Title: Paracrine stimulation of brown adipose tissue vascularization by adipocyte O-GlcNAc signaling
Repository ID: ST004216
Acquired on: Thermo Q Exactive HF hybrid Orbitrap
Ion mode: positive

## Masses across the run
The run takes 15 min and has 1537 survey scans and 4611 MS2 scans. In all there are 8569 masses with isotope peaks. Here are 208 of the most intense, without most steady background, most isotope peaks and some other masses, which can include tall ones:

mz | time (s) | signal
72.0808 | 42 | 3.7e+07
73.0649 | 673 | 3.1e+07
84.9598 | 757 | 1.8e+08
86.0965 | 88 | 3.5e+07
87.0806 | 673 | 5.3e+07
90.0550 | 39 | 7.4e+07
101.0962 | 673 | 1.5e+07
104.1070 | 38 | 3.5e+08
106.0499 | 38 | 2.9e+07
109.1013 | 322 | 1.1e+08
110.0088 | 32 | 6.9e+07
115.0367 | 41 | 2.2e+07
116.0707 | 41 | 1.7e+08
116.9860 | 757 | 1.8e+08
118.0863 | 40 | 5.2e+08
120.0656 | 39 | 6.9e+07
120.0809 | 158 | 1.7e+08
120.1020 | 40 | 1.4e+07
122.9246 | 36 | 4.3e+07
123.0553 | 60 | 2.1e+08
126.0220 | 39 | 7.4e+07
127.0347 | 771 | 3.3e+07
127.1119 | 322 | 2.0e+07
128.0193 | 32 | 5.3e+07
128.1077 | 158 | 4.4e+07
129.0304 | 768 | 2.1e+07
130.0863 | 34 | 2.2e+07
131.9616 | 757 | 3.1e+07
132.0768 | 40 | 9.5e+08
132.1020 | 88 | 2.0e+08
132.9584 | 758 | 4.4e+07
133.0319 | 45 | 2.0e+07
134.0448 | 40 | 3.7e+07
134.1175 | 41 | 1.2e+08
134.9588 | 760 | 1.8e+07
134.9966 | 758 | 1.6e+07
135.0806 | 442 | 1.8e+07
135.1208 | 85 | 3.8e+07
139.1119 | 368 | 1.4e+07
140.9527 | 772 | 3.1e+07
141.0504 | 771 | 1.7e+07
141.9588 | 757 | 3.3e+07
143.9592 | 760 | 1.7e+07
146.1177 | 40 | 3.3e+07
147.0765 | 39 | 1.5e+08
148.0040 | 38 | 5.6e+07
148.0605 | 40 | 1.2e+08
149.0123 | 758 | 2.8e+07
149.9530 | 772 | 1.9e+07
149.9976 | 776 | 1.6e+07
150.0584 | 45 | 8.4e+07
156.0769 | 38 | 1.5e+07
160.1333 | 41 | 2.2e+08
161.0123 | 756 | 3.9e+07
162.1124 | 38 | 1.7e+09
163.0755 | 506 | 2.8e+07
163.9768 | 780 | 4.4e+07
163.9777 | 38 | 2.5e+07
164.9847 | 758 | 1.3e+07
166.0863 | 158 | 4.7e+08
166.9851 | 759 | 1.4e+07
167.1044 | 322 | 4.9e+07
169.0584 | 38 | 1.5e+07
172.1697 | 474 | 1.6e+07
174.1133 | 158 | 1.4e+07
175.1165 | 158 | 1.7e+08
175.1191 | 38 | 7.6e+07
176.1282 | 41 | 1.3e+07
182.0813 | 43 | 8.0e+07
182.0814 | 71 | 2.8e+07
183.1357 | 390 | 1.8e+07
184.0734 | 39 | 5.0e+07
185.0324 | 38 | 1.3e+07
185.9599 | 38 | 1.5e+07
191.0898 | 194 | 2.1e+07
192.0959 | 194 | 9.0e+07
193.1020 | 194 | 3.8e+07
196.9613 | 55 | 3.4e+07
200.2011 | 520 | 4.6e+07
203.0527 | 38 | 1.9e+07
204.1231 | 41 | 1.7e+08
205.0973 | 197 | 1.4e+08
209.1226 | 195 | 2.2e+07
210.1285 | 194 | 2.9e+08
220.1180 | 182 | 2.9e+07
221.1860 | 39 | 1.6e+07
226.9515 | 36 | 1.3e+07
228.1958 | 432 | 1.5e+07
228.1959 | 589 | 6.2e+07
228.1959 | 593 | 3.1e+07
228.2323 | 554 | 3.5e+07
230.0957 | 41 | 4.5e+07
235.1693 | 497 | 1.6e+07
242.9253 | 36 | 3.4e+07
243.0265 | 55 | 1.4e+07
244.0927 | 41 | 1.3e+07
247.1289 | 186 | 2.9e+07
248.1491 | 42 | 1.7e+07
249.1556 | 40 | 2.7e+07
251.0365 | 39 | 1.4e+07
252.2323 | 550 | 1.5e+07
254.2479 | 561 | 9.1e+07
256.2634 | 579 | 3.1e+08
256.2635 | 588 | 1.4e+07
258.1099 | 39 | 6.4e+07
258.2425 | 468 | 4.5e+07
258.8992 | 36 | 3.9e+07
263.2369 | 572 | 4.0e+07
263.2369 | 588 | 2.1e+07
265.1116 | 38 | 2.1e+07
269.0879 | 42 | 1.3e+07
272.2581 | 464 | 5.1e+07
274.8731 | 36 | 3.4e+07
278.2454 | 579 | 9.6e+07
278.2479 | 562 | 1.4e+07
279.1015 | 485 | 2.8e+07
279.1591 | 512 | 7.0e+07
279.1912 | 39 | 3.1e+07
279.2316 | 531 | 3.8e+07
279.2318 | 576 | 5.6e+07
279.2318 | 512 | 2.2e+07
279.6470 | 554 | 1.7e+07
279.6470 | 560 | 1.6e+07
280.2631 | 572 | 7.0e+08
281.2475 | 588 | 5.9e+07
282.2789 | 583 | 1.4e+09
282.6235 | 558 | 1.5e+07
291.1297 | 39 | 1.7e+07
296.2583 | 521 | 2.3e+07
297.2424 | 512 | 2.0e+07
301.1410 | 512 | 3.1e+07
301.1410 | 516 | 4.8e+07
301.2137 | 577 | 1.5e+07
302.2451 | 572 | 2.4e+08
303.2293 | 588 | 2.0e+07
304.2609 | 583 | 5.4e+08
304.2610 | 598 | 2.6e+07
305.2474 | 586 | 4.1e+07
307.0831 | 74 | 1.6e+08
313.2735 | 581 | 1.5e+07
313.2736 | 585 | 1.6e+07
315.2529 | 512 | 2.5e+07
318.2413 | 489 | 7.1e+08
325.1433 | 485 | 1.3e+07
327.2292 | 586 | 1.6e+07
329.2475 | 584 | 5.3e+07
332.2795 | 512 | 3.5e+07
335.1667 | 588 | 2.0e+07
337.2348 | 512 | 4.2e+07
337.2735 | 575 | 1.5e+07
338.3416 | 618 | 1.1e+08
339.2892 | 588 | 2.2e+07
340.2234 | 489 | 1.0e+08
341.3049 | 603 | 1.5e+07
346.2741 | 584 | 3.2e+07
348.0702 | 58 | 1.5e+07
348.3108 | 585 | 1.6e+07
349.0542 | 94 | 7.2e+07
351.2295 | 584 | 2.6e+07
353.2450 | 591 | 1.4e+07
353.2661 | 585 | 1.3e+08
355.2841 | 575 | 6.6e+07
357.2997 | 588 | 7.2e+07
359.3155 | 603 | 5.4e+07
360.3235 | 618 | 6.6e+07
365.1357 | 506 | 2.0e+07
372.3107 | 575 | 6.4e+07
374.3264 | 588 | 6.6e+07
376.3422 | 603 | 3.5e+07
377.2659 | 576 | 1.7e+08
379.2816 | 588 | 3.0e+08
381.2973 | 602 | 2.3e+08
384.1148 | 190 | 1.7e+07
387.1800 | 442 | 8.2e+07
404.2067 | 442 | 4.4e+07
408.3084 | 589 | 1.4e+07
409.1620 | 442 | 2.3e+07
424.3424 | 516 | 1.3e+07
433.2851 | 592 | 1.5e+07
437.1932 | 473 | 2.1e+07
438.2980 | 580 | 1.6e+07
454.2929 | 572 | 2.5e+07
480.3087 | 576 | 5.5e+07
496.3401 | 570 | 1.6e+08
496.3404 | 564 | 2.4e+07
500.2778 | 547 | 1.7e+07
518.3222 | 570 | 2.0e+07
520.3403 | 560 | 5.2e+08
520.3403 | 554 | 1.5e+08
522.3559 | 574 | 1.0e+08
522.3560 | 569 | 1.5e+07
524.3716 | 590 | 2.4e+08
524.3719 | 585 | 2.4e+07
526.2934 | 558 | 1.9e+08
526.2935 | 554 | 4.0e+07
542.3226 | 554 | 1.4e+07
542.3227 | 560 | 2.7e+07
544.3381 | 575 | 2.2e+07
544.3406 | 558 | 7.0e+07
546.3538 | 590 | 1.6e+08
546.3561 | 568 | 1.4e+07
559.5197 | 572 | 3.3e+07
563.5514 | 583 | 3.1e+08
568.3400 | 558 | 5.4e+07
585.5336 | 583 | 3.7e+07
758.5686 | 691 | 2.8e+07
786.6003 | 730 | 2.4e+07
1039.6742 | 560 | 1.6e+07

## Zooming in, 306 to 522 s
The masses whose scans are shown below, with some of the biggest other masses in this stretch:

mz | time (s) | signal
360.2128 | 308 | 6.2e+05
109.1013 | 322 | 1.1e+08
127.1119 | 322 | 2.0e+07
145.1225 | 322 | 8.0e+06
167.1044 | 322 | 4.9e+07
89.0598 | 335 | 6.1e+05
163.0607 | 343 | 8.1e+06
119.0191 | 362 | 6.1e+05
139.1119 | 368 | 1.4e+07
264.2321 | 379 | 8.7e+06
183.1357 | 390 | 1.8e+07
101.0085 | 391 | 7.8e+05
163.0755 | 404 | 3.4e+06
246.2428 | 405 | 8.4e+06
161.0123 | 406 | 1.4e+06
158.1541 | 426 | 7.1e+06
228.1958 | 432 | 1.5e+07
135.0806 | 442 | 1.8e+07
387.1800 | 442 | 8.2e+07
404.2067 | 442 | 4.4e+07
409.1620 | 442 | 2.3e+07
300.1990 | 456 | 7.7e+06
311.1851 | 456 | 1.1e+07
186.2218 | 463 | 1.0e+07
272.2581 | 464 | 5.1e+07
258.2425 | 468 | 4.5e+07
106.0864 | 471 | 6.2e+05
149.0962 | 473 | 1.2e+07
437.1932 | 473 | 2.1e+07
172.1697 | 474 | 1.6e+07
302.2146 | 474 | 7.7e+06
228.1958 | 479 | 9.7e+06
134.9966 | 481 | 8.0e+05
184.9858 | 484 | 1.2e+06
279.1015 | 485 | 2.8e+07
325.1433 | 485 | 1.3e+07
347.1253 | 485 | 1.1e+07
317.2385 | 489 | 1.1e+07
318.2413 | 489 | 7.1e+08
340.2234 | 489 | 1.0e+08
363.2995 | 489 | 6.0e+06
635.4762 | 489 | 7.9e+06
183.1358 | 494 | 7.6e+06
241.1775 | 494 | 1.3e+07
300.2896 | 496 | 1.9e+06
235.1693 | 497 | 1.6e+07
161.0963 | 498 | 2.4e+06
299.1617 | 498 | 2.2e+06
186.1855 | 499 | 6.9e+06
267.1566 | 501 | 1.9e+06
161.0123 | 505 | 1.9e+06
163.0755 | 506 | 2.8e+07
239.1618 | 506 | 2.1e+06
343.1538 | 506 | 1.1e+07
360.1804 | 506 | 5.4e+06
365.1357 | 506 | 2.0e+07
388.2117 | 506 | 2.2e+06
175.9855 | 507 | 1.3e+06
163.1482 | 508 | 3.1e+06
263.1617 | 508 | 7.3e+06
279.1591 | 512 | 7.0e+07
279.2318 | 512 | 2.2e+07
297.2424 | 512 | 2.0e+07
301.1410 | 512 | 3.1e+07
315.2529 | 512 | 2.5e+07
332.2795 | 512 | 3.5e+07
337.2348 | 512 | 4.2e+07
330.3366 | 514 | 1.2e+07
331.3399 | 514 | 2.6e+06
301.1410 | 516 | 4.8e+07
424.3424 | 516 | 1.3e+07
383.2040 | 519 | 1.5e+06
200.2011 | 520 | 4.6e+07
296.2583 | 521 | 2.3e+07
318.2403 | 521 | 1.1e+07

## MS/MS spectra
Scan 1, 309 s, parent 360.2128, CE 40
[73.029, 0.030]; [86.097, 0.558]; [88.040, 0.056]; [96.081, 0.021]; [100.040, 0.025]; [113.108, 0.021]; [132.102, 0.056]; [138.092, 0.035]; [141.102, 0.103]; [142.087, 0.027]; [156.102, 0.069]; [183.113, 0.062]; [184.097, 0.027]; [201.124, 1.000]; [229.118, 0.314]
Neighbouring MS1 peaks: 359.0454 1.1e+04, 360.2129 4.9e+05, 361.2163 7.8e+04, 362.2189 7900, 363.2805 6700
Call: Ion C16H30N3O6+, likely [M+H]+ of C16H29N3O6; structure open. Class: Polypeptides.
Possible structures for C16H29N3O6 [M+H]+ (probability): Asp-Ile-Ile, CCC(C)C(NC(=O)C(NC(=O)C(N)CC(=O)O)C(C)CC)C(=O)O (0.11); Asp-Leu-Ile, CCC(C)C(NC(=O)C(CC(C)C)NC(=O)C(N)CC(=O)O)C(=O)O (0.08); Asp-Leu-Leu, CC(C)CC(NC(=O)C(CC(C)C)NC(=O)C(N)CC(=O)O)C(=O)O (0.07); Asp-Ile-Leu, CCC(C)C(NC(=O)C(N)CC(=O)O)C(=O)NC(CC(C)C)C(=O)O (0.07); something else (0.67)
Peak formulas, by exact mass: 229.118 C10H17N2O4+; 201.124 C9H17N2O3+; 183.113 C9H15N2O2+; 156.102 C8H14NO2+; 141.102 C7H13N2O+; 132.102 C6H14NO2+; 88.040 C3H6NO2+; 86.097 C5H12N+

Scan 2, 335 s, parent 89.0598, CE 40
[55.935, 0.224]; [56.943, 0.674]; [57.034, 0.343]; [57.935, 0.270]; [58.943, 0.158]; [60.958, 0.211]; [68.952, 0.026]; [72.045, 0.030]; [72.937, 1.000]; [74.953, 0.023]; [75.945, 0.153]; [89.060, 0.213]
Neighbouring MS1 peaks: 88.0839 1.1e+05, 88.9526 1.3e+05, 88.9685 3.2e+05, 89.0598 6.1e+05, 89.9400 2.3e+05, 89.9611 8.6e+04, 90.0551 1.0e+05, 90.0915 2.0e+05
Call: Likely inorganic or metal-containing ion.

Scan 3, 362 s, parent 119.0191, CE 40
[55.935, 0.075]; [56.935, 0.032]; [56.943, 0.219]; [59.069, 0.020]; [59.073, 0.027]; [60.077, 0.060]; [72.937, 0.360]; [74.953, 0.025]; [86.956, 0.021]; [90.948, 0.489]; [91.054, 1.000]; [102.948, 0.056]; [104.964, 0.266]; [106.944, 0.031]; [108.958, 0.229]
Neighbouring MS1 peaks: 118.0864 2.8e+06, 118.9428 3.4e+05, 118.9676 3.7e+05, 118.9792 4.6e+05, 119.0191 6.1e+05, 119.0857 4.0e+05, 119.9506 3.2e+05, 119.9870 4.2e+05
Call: Likely inorganic or metal-containing ion. The spectrum may be mixed.

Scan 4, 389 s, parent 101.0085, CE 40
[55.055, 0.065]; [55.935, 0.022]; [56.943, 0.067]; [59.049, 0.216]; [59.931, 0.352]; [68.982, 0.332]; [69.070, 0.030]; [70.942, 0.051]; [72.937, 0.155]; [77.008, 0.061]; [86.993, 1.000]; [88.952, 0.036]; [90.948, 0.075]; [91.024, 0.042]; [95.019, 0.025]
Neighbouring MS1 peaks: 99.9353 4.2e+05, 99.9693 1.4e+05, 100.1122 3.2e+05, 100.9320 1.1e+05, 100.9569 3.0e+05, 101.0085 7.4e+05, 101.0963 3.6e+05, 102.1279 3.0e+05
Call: Probably not a sample metabolite as such: magnesium adduct ion, MgC2H5O3+. The spectrum may be mixed.

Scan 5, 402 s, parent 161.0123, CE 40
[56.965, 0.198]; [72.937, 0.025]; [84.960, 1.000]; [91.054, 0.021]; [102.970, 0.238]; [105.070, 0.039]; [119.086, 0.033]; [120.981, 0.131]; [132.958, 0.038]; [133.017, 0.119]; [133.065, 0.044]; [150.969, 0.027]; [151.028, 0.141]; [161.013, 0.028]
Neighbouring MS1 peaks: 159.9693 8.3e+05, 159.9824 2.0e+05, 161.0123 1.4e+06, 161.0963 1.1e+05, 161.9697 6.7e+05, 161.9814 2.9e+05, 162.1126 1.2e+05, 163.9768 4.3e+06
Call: Probably not a sample metabolite as such: calcium adduct ion, CaC4H9O4+.

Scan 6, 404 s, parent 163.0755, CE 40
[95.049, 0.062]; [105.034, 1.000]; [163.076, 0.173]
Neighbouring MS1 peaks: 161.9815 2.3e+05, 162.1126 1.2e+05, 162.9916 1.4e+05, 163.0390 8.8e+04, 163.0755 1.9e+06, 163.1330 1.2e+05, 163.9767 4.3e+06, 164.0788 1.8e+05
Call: Ion C10H11O2+, likely [M+H]+ of C10H10O2; structure open.
Possible structures for C10H10O2 [M+H]+ (probability): Allyl benzoate, C=CCOC(=O)c1ccccc1 (0.17); Benzoylacetone, CC(=O)CC(=O)c1ccccc1 (0.17); 1-(7-methoxycyclohepta-1,3,4,6-tetraen-1-yl)ethanone, COC1=CC=C=CC=C1C(C)=O (0.13); something else (0.53)
Peak formulas, by exact mass: 163.076 precursor; 105.034 C7H5O+ loss of C3H6O; 95.049 C6H7O+ loss of C4H4O

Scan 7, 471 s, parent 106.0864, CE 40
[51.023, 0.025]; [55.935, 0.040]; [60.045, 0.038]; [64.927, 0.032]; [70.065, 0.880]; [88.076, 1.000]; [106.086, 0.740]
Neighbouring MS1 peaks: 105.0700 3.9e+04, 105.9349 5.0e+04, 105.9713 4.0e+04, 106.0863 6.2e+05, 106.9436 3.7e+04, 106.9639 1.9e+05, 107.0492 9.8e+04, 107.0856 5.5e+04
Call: [M+H]+ of C4H11NO2; probably Diethanolamine, OCCNCCO or a near isomer. Class: Organonitrogen compounds.
Possible structures for C4H11NO2 [M+H]+ (probability): Diethanolamine, OCCNCCO (0.44); something else (0.56)
Peak formulas, by exact mass: 106.086 precursor; 88.076 C4H10NO+ loss of H2O; 70.065 C4H8N+ loss of 2 H2O

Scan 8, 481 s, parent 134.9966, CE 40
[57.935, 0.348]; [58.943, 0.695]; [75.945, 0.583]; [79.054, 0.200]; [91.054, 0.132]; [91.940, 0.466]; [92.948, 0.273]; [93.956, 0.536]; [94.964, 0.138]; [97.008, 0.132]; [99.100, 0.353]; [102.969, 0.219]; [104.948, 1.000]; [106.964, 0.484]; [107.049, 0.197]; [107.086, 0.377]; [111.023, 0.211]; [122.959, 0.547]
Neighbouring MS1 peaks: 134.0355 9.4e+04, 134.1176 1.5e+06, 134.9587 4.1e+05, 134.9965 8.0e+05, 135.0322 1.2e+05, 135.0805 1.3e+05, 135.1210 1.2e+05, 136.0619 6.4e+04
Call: Likely inorganic or metal-containing ion. The spectrum may be mixed.

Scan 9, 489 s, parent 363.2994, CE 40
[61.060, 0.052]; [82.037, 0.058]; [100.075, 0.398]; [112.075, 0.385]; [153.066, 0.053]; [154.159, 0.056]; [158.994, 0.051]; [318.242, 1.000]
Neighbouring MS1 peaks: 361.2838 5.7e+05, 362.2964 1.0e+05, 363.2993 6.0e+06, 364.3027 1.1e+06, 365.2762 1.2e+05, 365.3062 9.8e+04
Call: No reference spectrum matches. Formula: undetermined. Precursor loses C2H7N to 318.242.

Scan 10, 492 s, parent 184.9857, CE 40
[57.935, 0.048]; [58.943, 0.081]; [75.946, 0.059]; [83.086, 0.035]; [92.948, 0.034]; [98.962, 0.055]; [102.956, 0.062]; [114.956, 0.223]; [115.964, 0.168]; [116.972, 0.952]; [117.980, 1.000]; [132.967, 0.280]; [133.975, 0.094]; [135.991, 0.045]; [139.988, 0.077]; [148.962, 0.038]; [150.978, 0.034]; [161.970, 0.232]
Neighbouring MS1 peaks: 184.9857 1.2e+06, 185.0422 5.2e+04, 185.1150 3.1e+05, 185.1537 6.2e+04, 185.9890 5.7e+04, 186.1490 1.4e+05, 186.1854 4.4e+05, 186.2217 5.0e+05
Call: Likely inorganic or metal-containing ion.

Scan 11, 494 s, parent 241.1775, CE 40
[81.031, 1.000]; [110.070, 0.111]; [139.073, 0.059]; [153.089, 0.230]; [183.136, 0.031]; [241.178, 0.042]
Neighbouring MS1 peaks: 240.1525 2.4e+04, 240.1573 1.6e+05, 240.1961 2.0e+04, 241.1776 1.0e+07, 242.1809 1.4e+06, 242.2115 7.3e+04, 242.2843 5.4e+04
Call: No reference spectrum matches. Formula candidates: C12H26NaO3+ 0.18.

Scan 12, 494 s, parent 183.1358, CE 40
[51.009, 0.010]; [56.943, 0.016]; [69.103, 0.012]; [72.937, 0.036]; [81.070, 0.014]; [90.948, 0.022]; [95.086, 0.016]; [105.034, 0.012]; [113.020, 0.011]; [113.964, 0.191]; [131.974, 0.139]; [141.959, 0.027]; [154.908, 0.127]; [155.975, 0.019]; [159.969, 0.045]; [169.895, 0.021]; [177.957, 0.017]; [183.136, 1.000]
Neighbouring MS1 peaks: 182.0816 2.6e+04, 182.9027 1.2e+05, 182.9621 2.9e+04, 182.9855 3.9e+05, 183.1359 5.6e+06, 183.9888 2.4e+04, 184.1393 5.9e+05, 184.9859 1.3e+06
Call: Likely inorganic or metal-containing ion.

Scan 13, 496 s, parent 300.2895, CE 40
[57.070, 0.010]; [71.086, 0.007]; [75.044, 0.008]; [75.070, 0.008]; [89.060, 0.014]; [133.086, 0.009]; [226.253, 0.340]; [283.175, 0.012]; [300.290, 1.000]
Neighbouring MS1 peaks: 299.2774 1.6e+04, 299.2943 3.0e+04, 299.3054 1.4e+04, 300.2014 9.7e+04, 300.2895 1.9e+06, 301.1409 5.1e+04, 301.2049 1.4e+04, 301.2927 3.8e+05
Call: Ion C18H38NO2+, likely [M+H]+ of C18H37NO2; structure open.
Peak formulas, by exact mass: 300.290 precursor; 226.253 C15H32N+ loss of C3H6O2

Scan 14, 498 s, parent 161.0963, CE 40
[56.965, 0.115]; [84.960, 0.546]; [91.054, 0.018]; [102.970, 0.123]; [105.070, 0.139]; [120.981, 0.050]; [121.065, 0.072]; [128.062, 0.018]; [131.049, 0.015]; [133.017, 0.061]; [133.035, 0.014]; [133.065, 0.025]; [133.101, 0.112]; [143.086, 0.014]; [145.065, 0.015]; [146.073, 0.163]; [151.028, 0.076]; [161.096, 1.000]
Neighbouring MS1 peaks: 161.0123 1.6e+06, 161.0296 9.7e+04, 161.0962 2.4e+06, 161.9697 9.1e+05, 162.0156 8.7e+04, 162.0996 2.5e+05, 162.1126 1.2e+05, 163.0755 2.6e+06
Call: Tentative composition C11H13O+.

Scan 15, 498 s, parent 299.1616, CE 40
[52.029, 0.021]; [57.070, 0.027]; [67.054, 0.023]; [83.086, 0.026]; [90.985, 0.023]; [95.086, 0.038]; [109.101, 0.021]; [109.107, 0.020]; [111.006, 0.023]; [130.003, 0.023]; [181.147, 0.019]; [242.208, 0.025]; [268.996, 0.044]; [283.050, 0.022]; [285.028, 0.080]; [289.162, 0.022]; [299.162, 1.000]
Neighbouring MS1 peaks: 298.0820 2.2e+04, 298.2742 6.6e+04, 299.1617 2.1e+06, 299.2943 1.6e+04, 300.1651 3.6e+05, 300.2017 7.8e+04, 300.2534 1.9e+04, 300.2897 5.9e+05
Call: The ion is C17H24NaO3+. This ion alone may not settle the call.

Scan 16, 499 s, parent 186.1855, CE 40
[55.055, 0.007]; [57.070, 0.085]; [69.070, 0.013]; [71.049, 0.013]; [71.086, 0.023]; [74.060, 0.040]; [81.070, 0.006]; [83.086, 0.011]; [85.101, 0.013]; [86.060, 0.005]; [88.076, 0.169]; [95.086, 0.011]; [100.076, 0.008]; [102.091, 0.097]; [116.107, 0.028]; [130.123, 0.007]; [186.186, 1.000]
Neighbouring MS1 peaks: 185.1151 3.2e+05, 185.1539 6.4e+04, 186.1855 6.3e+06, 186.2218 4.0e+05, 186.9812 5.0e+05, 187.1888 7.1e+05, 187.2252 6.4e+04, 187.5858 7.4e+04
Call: [M+H]+ of C11H23NO; probably undecanamide, CCCCCCCCCCC(N)=O or a near isomer. Class: Fatty Acyls.
Peak formulas, by exact mass: 186.186 precursor; 130.123 C7H16NO+ loss of C4H8; 116.107 C6H14NO+ loss of C5H10; 102.091 C5H12NO+ loss of C6H12; 100.076 C5H10NO+ loss of C6H14; 95.086 C7H11+; 88.076 C4H10NO+ loss of C7H14; 85.101 C6H13+; 83.086 C6H11+; 74.060 C3H8NO+; 71.086 C5H11+; 71.049 C4H7O+; 69.070 C5H9+; 57.070 C4H9+; 55.055 C4H7+

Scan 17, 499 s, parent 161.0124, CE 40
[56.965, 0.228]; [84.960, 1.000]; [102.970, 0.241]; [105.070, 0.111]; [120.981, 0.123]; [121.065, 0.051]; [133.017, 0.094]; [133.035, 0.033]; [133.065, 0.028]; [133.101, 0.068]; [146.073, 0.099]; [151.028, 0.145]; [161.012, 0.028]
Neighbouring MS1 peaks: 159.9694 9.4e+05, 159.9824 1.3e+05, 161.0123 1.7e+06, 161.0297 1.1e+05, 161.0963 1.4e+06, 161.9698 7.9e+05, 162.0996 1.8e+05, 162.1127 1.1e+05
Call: Probably not a sample metabolite as such: calcium adduct ion, CaC4H9O4+.

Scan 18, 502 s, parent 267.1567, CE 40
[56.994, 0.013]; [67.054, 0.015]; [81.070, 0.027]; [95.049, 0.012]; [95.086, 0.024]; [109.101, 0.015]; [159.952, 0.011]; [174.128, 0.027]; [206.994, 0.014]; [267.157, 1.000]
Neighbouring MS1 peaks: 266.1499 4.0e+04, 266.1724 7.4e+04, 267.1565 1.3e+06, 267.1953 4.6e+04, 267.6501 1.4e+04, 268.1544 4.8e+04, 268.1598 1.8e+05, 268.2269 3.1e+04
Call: Tentative composition C13H24NaO4+.
Possible structures for C13H24O4 [M+Na]+ (probability): Brassylic acid, O=C(O)CCCCCCCCCCCC(=O)O (0.46); something else (0.54)
Peak formulas, by exact mass: 267.157 precursor; 109.101 C8H13+; 95.086 C7H11+; 95.049 C6H7O+; 81.070 C6H9+; 67.054 C5H7+; 56.994 H2NaO2+

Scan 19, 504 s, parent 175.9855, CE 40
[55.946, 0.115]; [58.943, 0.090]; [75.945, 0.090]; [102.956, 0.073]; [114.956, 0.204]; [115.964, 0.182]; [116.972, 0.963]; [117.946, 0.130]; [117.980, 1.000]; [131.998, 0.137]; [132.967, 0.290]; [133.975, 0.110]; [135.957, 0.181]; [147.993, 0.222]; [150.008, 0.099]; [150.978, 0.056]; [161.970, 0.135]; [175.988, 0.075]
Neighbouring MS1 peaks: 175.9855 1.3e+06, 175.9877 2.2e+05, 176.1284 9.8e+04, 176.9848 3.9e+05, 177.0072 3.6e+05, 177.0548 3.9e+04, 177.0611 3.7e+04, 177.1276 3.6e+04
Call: Likely inorganic or metal-containing ion.

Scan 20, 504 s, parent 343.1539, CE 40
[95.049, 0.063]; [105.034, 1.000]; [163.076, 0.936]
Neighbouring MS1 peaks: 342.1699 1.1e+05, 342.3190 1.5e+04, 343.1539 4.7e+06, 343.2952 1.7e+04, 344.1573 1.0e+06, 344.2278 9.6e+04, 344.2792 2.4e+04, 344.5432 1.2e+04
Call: Tentatively Di(propylene glycol) dibenzoate, CC(COCC(C)OC(=O)c1ccccc1)OC(=O)c1ccccc1 (C20H22O5, [M+H]+). Class: Benzene and substituted derivatives.
Possible structures for C20H22O5 [M+H]+ (probability): Di(propylene glycol) dibenzoate, CC(COCC(C)OC(=O)c1ccccc1)OC(=O)c1ccccc1 (0.52); 2-(2-benzoyloxypropoxy)propyl benzoate, CC(COC(=O)c1ccccc1)OCC(C)OC(=O)c1ccccc1 (0.22); 3-(3-benzoyloxypropoxy)propyl benzoate, O=C(OCCCOCCCOC(=O)c1ccccc1)c1ccccc1 (0.12); 2-(1-benzoyloxypropan-2-yloxy)propyl benzoate, CC(COC(=O)c1ccccc1)OC(C)COC(=O)c1ccccc1 (0.06); something else (0.08)
Peak formulas, by exact mass: 163.076 C10H11O2+; 105.034 C7H5O+; 95.049 C6H7O+

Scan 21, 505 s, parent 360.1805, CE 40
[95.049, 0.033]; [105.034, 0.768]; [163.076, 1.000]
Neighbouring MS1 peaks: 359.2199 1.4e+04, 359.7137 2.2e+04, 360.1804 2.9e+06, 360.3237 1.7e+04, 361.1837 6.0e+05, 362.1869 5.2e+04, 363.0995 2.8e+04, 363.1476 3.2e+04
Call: Elutes with scan 20, and the two masses fit one molecule, C20H22O5, as [M+H]+ there and [M+NH4]+ here. That would make the ion C20H26NO5+.
Peak formulas, by exact mass: 163.076 C10H11O2+; 105.034 C7H5O+

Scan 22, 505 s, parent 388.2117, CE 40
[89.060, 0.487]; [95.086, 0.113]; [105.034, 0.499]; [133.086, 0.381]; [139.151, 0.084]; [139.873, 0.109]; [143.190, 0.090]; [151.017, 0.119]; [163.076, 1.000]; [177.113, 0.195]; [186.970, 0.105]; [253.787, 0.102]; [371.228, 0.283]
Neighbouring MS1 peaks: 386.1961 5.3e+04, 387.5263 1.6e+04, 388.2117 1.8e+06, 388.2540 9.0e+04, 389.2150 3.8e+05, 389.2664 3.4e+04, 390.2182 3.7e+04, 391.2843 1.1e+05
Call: Tentative composition C22H30NO5+.
Peak formulas, by exact mass: 163.076 C10H11O2+; 105.034 C7H5O+; 95.086 C7H11+

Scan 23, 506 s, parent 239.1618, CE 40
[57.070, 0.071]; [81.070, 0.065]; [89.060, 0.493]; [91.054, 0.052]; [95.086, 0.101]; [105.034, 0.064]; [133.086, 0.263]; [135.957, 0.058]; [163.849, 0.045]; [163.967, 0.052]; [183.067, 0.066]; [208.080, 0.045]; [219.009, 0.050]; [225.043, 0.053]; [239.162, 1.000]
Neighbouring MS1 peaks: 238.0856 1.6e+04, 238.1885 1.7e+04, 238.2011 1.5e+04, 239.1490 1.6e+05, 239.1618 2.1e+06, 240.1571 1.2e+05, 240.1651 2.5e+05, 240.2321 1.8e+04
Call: Tentative composition C12H24NaO3+. This spectrum alone may not be enough to confirm it.
Peak formulas, by exact mass: 239.162 precursor; 95.086 C7H11+; 91.054 C7H7+; 81.070 C6H9+; 57.070 C4H9+

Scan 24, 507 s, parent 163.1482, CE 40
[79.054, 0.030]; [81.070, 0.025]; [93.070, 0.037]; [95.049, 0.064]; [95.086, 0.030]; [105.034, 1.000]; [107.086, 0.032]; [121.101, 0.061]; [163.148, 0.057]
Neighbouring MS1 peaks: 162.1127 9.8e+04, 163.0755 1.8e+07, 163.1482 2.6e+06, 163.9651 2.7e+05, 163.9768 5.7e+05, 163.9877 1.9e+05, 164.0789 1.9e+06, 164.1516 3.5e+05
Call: Tentative composition C12H19+. Some main peaks are unassigned, so the spectrum may be mixed. The spectrum may be mixed.

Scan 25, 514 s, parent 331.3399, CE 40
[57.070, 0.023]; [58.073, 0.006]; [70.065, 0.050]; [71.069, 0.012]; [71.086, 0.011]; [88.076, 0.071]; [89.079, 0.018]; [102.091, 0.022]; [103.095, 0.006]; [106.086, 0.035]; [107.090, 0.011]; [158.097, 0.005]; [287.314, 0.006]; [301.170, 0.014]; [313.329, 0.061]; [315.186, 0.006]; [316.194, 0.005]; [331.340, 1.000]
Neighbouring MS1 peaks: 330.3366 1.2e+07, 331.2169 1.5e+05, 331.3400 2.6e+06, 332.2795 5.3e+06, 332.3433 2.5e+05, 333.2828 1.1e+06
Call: The ion is C20H44NO2+. What was isolated is the M+1 isotope of that ion.

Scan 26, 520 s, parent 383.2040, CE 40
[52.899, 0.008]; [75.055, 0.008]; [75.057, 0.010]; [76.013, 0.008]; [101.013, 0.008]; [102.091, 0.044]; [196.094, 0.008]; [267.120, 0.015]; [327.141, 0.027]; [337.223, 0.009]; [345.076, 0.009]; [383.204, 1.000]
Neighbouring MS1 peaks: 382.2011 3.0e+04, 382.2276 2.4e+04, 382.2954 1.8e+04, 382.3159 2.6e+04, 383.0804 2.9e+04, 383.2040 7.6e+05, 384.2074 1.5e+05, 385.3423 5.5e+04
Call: Tentative composition C18H32NaO7+.

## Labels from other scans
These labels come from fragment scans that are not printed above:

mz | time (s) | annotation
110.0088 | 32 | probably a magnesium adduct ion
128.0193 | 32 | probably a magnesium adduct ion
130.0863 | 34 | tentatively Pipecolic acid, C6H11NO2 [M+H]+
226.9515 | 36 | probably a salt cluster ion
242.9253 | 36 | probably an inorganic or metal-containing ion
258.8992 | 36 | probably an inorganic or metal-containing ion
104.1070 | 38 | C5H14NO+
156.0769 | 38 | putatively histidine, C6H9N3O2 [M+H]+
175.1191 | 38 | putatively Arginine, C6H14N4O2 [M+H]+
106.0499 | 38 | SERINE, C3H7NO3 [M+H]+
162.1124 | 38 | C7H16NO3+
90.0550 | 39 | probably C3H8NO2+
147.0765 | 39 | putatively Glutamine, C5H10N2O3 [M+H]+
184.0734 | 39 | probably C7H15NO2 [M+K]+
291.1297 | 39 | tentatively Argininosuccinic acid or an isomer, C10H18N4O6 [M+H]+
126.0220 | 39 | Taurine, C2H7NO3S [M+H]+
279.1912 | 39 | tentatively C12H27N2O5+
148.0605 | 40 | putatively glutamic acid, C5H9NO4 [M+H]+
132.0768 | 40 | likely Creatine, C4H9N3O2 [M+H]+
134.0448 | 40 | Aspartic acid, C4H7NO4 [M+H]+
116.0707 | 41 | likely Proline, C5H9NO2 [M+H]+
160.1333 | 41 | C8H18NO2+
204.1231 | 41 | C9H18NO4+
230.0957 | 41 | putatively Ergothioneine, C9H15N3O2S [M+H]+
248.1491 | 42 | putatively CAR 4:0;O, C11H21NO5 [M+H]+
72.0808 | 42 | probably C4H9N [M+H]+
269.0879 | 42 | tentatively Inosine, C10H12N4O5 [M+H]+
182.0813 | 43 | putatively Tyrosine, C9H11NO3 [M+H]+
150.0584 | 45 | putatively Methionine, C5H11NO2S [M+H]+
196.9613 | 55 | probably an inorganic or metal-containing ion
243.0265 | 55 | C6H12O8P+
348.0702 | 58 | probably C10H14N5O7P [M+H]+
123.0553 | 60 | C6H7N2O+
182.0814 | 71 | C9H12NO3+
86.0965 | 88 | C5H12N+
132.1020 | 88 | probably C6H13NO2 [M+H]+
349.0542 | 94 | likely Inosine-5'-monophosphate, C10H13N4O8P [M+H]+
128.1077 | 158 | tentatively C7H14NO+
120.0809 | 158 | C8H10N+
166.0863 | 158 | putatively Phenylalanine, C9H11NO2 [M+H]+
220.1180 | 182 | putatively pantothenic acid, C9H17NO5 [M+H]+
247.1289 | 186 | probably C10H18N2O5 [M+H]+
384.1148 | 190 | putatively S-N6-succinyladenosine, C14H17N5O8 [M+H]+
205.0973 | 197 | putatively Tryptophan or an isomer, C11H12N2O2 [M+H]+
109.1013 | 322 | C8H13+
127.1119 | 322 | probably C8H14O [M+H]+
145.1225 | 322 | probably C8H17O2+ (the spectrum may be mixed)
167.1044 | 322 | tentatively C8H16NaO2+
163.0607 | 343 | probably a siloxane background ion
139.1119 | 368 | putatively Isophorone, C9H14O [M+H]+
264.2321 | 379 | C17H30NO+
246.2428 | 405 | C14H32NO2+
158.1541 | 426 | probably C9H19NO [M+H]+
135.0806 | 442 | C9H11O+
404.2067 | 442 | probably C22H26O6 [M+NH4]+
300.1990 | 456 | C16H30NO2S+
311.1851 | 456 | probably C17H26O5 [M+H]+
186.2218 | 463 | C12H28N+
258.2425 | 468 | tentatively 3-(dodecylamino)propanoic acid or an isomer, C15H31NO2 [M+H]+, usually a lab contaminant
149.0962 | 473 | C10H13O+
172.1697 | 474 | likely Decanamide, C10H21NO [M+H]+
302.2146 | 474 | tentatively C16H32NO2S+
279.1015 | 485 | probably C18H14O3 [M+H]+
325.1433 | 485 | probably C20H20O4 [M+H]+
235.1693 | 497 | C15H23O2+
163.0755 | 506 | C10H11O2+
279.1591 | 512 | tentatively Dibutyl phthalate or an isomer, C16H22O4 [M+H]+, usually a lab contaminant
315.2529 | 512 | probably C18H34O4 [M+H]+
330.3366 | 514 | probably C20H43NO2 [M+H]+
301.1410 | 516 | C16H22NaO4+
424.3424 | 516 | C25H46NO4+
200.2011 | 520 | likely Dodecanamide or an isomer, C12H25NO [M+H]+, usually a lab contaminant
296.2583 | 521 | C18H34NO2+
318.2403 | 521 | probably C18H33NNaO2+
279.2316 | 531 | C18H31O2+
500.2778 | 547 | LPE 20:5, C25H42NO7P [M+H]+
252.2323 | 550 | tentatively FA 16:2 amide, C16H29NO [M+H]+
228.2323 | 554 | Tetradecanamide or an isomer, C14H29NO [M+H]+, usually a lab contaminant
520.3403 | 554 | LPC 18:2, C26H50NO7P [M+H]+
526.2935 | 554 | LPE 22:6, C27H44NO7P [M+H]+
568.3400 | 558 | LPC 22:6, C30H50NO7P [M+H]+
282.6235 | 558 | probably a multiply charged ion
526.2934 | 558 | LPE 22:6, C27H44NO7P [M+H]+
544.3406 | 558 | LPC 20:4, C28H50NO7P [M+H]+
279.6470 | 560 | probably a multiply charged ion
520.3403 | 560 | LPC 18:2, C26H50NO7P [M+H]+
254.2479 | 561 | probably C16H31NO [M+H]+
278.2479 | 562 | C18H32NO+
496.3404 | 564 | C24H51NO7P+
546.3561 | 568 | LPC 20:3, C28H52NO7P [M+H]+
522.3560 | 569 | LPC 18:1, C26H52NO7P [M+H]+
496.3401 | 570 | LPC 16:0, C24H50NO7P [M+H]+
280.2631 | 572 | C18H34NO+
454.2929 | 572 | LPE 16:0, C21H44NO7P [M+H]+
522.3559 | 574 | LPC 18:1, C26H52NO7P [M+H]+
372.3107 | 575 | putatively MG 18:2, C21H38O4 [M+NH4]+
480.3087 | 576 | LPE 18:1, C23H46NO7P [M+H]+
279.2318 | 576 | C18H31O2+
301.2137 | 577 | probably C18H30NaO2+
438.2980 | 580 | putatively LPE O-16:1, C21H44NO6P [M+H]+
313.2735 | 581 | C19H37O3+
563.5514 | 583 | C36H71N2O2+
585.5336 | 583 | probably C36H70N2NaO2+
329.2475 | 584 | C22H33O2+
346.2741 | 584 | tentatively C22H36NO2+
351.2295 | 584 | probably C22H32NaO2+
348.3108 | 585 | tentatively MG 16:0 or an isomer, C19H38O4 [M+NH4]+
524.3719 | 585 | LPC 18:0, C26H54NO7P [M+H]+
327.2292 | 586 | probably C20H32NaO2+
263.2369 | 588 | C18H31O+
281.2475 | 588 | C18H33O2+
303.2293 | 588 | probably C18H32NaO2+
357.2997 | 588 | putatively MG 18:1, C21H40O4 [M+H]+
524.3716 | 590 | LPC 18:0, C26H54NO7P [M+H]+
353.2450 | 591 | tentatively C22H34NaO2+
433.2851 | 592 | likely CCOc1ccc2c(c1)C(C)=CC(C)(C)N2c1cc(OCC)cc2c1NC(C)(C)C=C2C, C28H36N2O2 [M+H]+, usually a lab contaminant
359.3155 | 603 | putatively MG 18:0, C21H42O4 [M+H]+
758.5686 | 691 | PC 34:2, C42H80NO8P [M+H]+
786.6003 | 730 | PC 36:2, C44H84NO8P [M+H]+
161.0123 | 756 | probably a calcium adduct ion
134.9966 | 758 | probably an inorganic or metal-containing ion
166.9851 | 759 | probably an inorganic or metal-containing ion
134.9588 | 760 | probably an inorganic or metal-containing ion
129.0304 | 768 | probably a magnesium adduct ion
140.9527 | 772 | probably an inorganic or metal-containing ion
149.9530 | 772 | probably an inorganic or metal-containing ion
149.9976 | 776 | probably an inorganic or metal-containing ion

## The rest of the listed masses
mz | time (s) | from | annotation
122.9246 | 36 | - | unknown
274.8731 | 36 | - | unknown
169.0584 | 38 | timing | probably [M+Na]+ of the molecule that gives 147.0765 (putatively Glutamine)
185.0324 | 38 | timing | probably [M+K]+ of the molecule that gives 147.0765 (putatively Glutamine)
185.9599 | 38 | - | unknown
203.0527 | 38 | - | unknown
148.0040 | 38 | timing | probably [M+Na]+ of the molecule that gives 126.0220 (Taurine)
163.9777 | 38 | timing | probably [M+K]+ of the molecule that gives 126.0220 (Taurine)
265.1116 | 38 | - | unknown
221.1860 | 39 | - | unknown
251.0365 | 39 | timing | probably [2M+H]+ of the molecule that gives 126.0220 (Taurine)
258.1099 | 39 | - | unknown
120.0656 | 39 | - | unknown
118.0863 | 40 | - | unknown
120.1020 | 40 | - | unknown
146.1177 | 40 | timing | probably [M+H]+ of the molecule that gives 184.0734 (C7H15NO2)
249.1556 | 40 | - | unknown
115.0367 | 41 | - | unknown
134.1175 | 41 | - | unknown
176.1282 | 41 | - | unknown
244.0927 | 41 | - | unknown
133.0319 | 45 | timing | probably [M+H-NH3]+ of the molecule that gives 150.0584 (putatively Methionine)
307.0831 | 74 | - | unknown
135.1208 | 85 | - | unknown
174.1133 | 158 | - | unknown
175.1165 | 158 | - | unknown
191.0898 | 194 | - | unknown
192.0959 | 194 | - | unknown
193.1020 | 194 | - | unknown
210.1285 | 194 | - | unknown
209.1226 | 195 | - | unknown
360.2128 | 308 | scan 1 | probably C16H29N3O6 [M+H]+
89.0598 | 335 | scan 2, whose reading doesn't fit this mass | unknown
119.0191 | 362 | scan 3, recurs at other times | probably an inorganic or metal-containing ion (perhaps background, or a peak's tail)
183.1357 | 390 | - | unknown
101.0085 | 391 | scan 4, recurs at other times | probably a magnesium adduct ion (perhaps background, or a peak's tail)
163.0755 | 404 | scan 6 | probably C10H10O2 [M+H]+
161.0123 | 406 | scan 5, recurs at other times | probably a calcium adduct ion (perhaps background, or a peak's tail)
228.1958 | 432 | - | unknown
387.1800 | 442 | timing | probably [M+H]+ of the molecule that gives 404.2067 (C22H26O6)
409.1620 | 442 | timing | probably [M+Na]+ of the molecule that gives 404.2067 (C22H26O6)
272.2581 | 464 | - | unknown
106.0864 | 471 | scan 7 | likely Diethanolamine or an isomer, C4H11NO2 [M+H]+, usually a lab contaminant
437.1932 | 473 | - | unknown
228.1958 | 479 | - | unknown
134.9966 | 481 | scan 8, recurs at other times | probably an inorganic or metal-containing ion (perhaps background, or a peak's tail)
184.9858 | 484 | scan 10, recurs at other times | probably an inorganic or metal-containing ion (perhaps background, or a peak's tail)
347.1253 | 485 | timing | probably [M+Na]+ of the molecule that gives 325.1433 (C20H20O4)
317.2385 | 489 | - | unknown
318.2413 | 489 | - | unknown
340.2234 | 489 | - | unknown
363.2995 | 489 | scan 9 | unknown
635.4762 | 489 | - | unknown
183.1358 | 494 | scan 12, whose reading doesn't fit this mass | unknown
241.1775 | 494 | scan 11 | unknown
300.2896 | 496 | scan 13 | probably C18H37NO2 [M+H]+
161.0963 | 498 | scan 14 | tentatively C11H13O+
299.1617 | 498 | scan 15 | probably C17H24NaO3+
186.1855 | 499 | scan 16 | likely undecanamide or an isomer, C11H23NO [M+H]+
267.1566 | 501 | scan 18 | tentatively C13H24NaO4+
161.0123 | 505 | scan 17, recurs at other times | probably a calcium adduct ion (perhaps background, or a peak's tail)
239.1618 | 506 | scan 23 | tentatively C12H24NaO3+
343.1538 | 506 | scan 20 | tentatively Di(propylene glycol) dibenzoate, C20H22O5 [M+H]+, usually a lab contaminant
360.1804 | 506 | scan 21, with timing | probably [M+NH4]+ of the molecule that gives 343.1538 (tentatively Di(propylene glycol) dibenzoate), usually a lab contaminant
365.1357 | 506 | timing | probably [M+Na]+ of the molecule that gives 343.1538 (tentatively Di(propylene glycol) dibenzoate), usually a lab contaminant
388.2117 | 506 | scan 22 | tentatively C22H30NO5+
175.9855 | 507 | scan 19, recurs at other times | probably an inorganic or metal-containing ion (perhaps background, or a peak's tail)
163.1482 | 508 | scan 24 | tentatively C12H19+ (the spectrum may be mixed)
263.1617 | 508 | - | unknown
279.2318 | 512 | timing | probably [M+H-2H2O]+ of the molecule that gives 315.2529 (C18H34O4)
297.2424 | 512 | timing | probably [M+H-H2O]+ of the molecule that gives 315.2529 (C18H34O4)
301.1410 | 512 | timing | probably [M+Na]+ of the molecule that gives 279.1591 (tentatively Dibutyl phthalate or an isomer), usually a lab contaminant
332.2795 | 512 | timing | probably [M+NH4]+ of the molecule that gives 315.2529 (C18H34O4)
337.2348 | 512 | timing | probably [M+Na]+ of the molecule that gives 315.2529 (C18H34O4)
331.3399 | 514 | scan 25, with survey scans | probably an isotope peak of 330.3366
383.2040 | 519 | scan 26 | tentatively C18H32NaO7+
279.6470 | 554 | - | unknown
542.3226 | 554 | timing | probably [M+Na]+ of the molecule that gives 520.3403 (LPC 18:2)
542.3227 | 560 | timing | probably [M+Na]+ of the molecule that gives 520.3403 (LPC 18:2)
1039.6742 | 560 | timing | probably [2M+H]+ of the molecule that gives 520.3403 (LPC 18:2)
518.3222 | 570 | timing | probably [M+Na]+ of the molecule that gives 496.3401 (LPC 16:0)
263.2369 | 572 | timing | probably [M+H-NH3]+ of the molecule that gives 280.2631 (C18H33NO)
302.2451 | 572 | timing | probably [M+Na]+ of the molecule that gives 280.2631 (C18H33NO)
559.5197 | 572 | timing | probably [2M+H]+ of the molecule that gives 280.2631 (C18H33NO)
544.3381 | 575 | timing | probably [M+Na]+ of the molecule that gives 522.3559 (LPC 18:1)
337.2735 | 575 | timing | probably [M+H-H2O]+ of the molecule that gives 372.3107 (putatively MG 18:2)
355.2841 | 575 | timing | probably [M+H]+ of the molecule that gives 372.3107 (putatively MG 18:2)
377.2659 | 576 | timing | probably [M+Na]+ of the molecule that gives 372.3107 (putatively MG 18:2)
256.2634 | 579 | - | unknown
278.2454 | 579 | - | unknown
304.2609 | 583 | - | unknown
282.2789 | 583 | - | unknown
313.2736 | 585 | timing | probably [M+H-H2O]+ of the molecule that gives 348.3108 (tentatively MG 16:0 or an isomer)
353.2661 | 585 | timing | probably [M+Na]+ of the molecule that gives 348.3108 (tentatively MG 16:0 or an isomer)
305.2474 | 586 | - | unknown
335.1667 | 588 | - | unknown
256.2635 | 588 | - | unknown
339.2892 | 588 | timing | probably [M+H-H2O]+ of the molecule that gives 357.2997 (putatively MG 18:1)
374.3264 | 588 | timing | probably [M+NH4]+ of the molecule that gives 357.2997 (putatively MG 18:1)
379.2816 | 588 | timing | probably [M+Na]+ of the molecule that gives 357.2997 (putatively MG 18:1)
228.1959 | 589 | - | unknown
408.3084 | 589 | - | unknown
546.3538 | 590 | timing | probably [M+Na]+ of the molecule that gives 524.3716 (LPC 18:0)
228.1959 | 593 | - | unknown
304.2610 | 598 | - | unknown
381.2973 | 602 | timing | probably [M+Na]+ of the molecule that gives 359.3155 (putatively MG 18:0)
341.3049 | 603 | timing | probably [M+H-H2O]+ of the molecule that gives 359.3155 (putatively MG 18:0)
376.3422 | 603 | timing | probably [M+NH4]+ of the molecule that gives 359.3155 (putatively MG 18:0)
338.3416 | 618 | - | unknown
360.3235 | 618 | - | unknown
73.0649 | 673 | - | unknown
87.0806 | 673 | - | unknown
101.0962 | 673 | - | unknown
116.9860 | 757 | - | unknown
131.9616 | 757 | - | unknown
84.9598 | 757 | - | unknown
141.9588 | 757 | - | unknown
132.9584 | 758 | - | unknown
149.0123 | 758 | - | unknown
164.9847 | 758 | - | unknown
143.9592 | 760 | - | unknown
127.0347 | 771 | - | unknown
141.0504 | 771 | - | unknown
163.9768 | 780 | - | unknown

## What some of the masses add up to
- At 39 s, 3 masses probably come from one molecule, putatively Glutamine (C5H10N2O3): 147.0765 [M+H]+, 169.0584 [M+Na]+ and 185.0324 [M+K]+.
- At 39 s, 2 masses probably come from one molecule, C7H15NO2: 184.0734 [M+K]+ and 146.1177 [M+H]+.
- At 39 s, 4 masses probably come from one molecule, Taurine (C2H7NO3S): 126.0220 [M+H]+, 148.0040 [M+Na]+, 163.9777 [M+K]+ and 251.0365 [2M+H]+.
- At 45 s, 2 masses probably come from one molecule, putatively Methionine (C5H11NO2S): 150.0584 [M+H]+ and 133.0319 [M+H-NH3]+.
- At 442 s, 3 masses probably come from one molecule, C22H26O6: 404.2067 [M+NH4]+, 387.1800 [M+H]+ and 409.1620 [M+Na]+.
- At 485 s, 2 masses probably come from one molecule, C20H20O4: 325.1433 [M+H]+ and 347.1253 [M+Na]+.
- At 506 s, 3 masses probably come from one molecule, tentatively Di(propylene glycol) dibenzoate (C20H22O5), usually a lab contaminant: 343.1538 [M+H]+, 365.1357 [M+Na]+ and 360.1804 [M+NH4]+.
- At 512 s, 2 masses probably come from one molecule, tentatively Dibutyl phthalate or an isomer (C16H22O4), usually a lab contaminant: 279.1591 [M+H]+ and 301.1410 [M+Na]+.
- At 512 s, 5 masses probably come from one molecule, C18H34O4: 315.2529 [M+H]+, 337.2348 [M+Na]+, 332.2795 [M+NH4]+, 297.2424 [M+H-H2O]+ and 279.2318 [M+H-2H2O]+.
- At 554 s, 2 masses probably come from one molecule, LPC 18:2 (C26H50NO7P): 520.3403 [M+H]+ and 542.3226 [M+Na]+.
- At 560 s, 3 masses probably come from one molecule, LPC 18:2 (C26H50NO7P): 520.3403 [M+H]+, 542.3227 [M+Na]+ and 1039.6742 [2M+H]+.
- At 570 s, 2 masses probably come from one molecule, LPC 16:0 (C24H50NO7P): 496.3401 [M+H]+ and 518.3222 [M+Na]+.
- At 572 s, 4 masses probably come from one molecule, C18H33NO: 280.2631 [M+H]+, 302.2451 [M+Na]+, 559.5197 [2M+H]+ and 263.2369 [M+H-NH3]+.
- At 574 s, 2 masses probably come from one molecule, LPC 18:1 (C26H52NO7P): 522.3559 [M+H]+ and 544.3381 [M+Na]+.
- At 575 s, 4 masses probably come from one molecule, putatively MG 18:2 (C21H38O4): 372.3107 [M+NH4]+, 355.2841 [M+H]+, 377.2659 [M+Na]+ and 337.2735 [M+H-H2O]+.
- At 585 s, 3 masses probably come from one molecule, tentatively MG 16:0 or an isomer (C19H38O4): 348.3108 [M+NH4]+, 353.2661 [M+Na]+ and 313.2736 [M+H-H2O]+.
- At 588 s, 4 masses probably come from one molecule, putatively MG 18:1 (C21H40O4): 357.2997 [M+H]+, 379.2816 [M+Na]+, 374.3264 [M+NH4]+ and 339.2892 [M+H-H2O]+.
- At 590 s, 2 masses probably come from one molecule, LPC 18:0 (C26H54NO7P): 524.3716 [M+H]+ and 546.3538 [M+Na]+.
- At 603 s, 4 masses probably come from one molecule, putatively MG 18:0 (C21H42O4): 359.3155 [M+H]+, 381.2973 [M+Na]+, 376.3422 [M+NH4]+ and 341.3049 [M+H-H2O]+.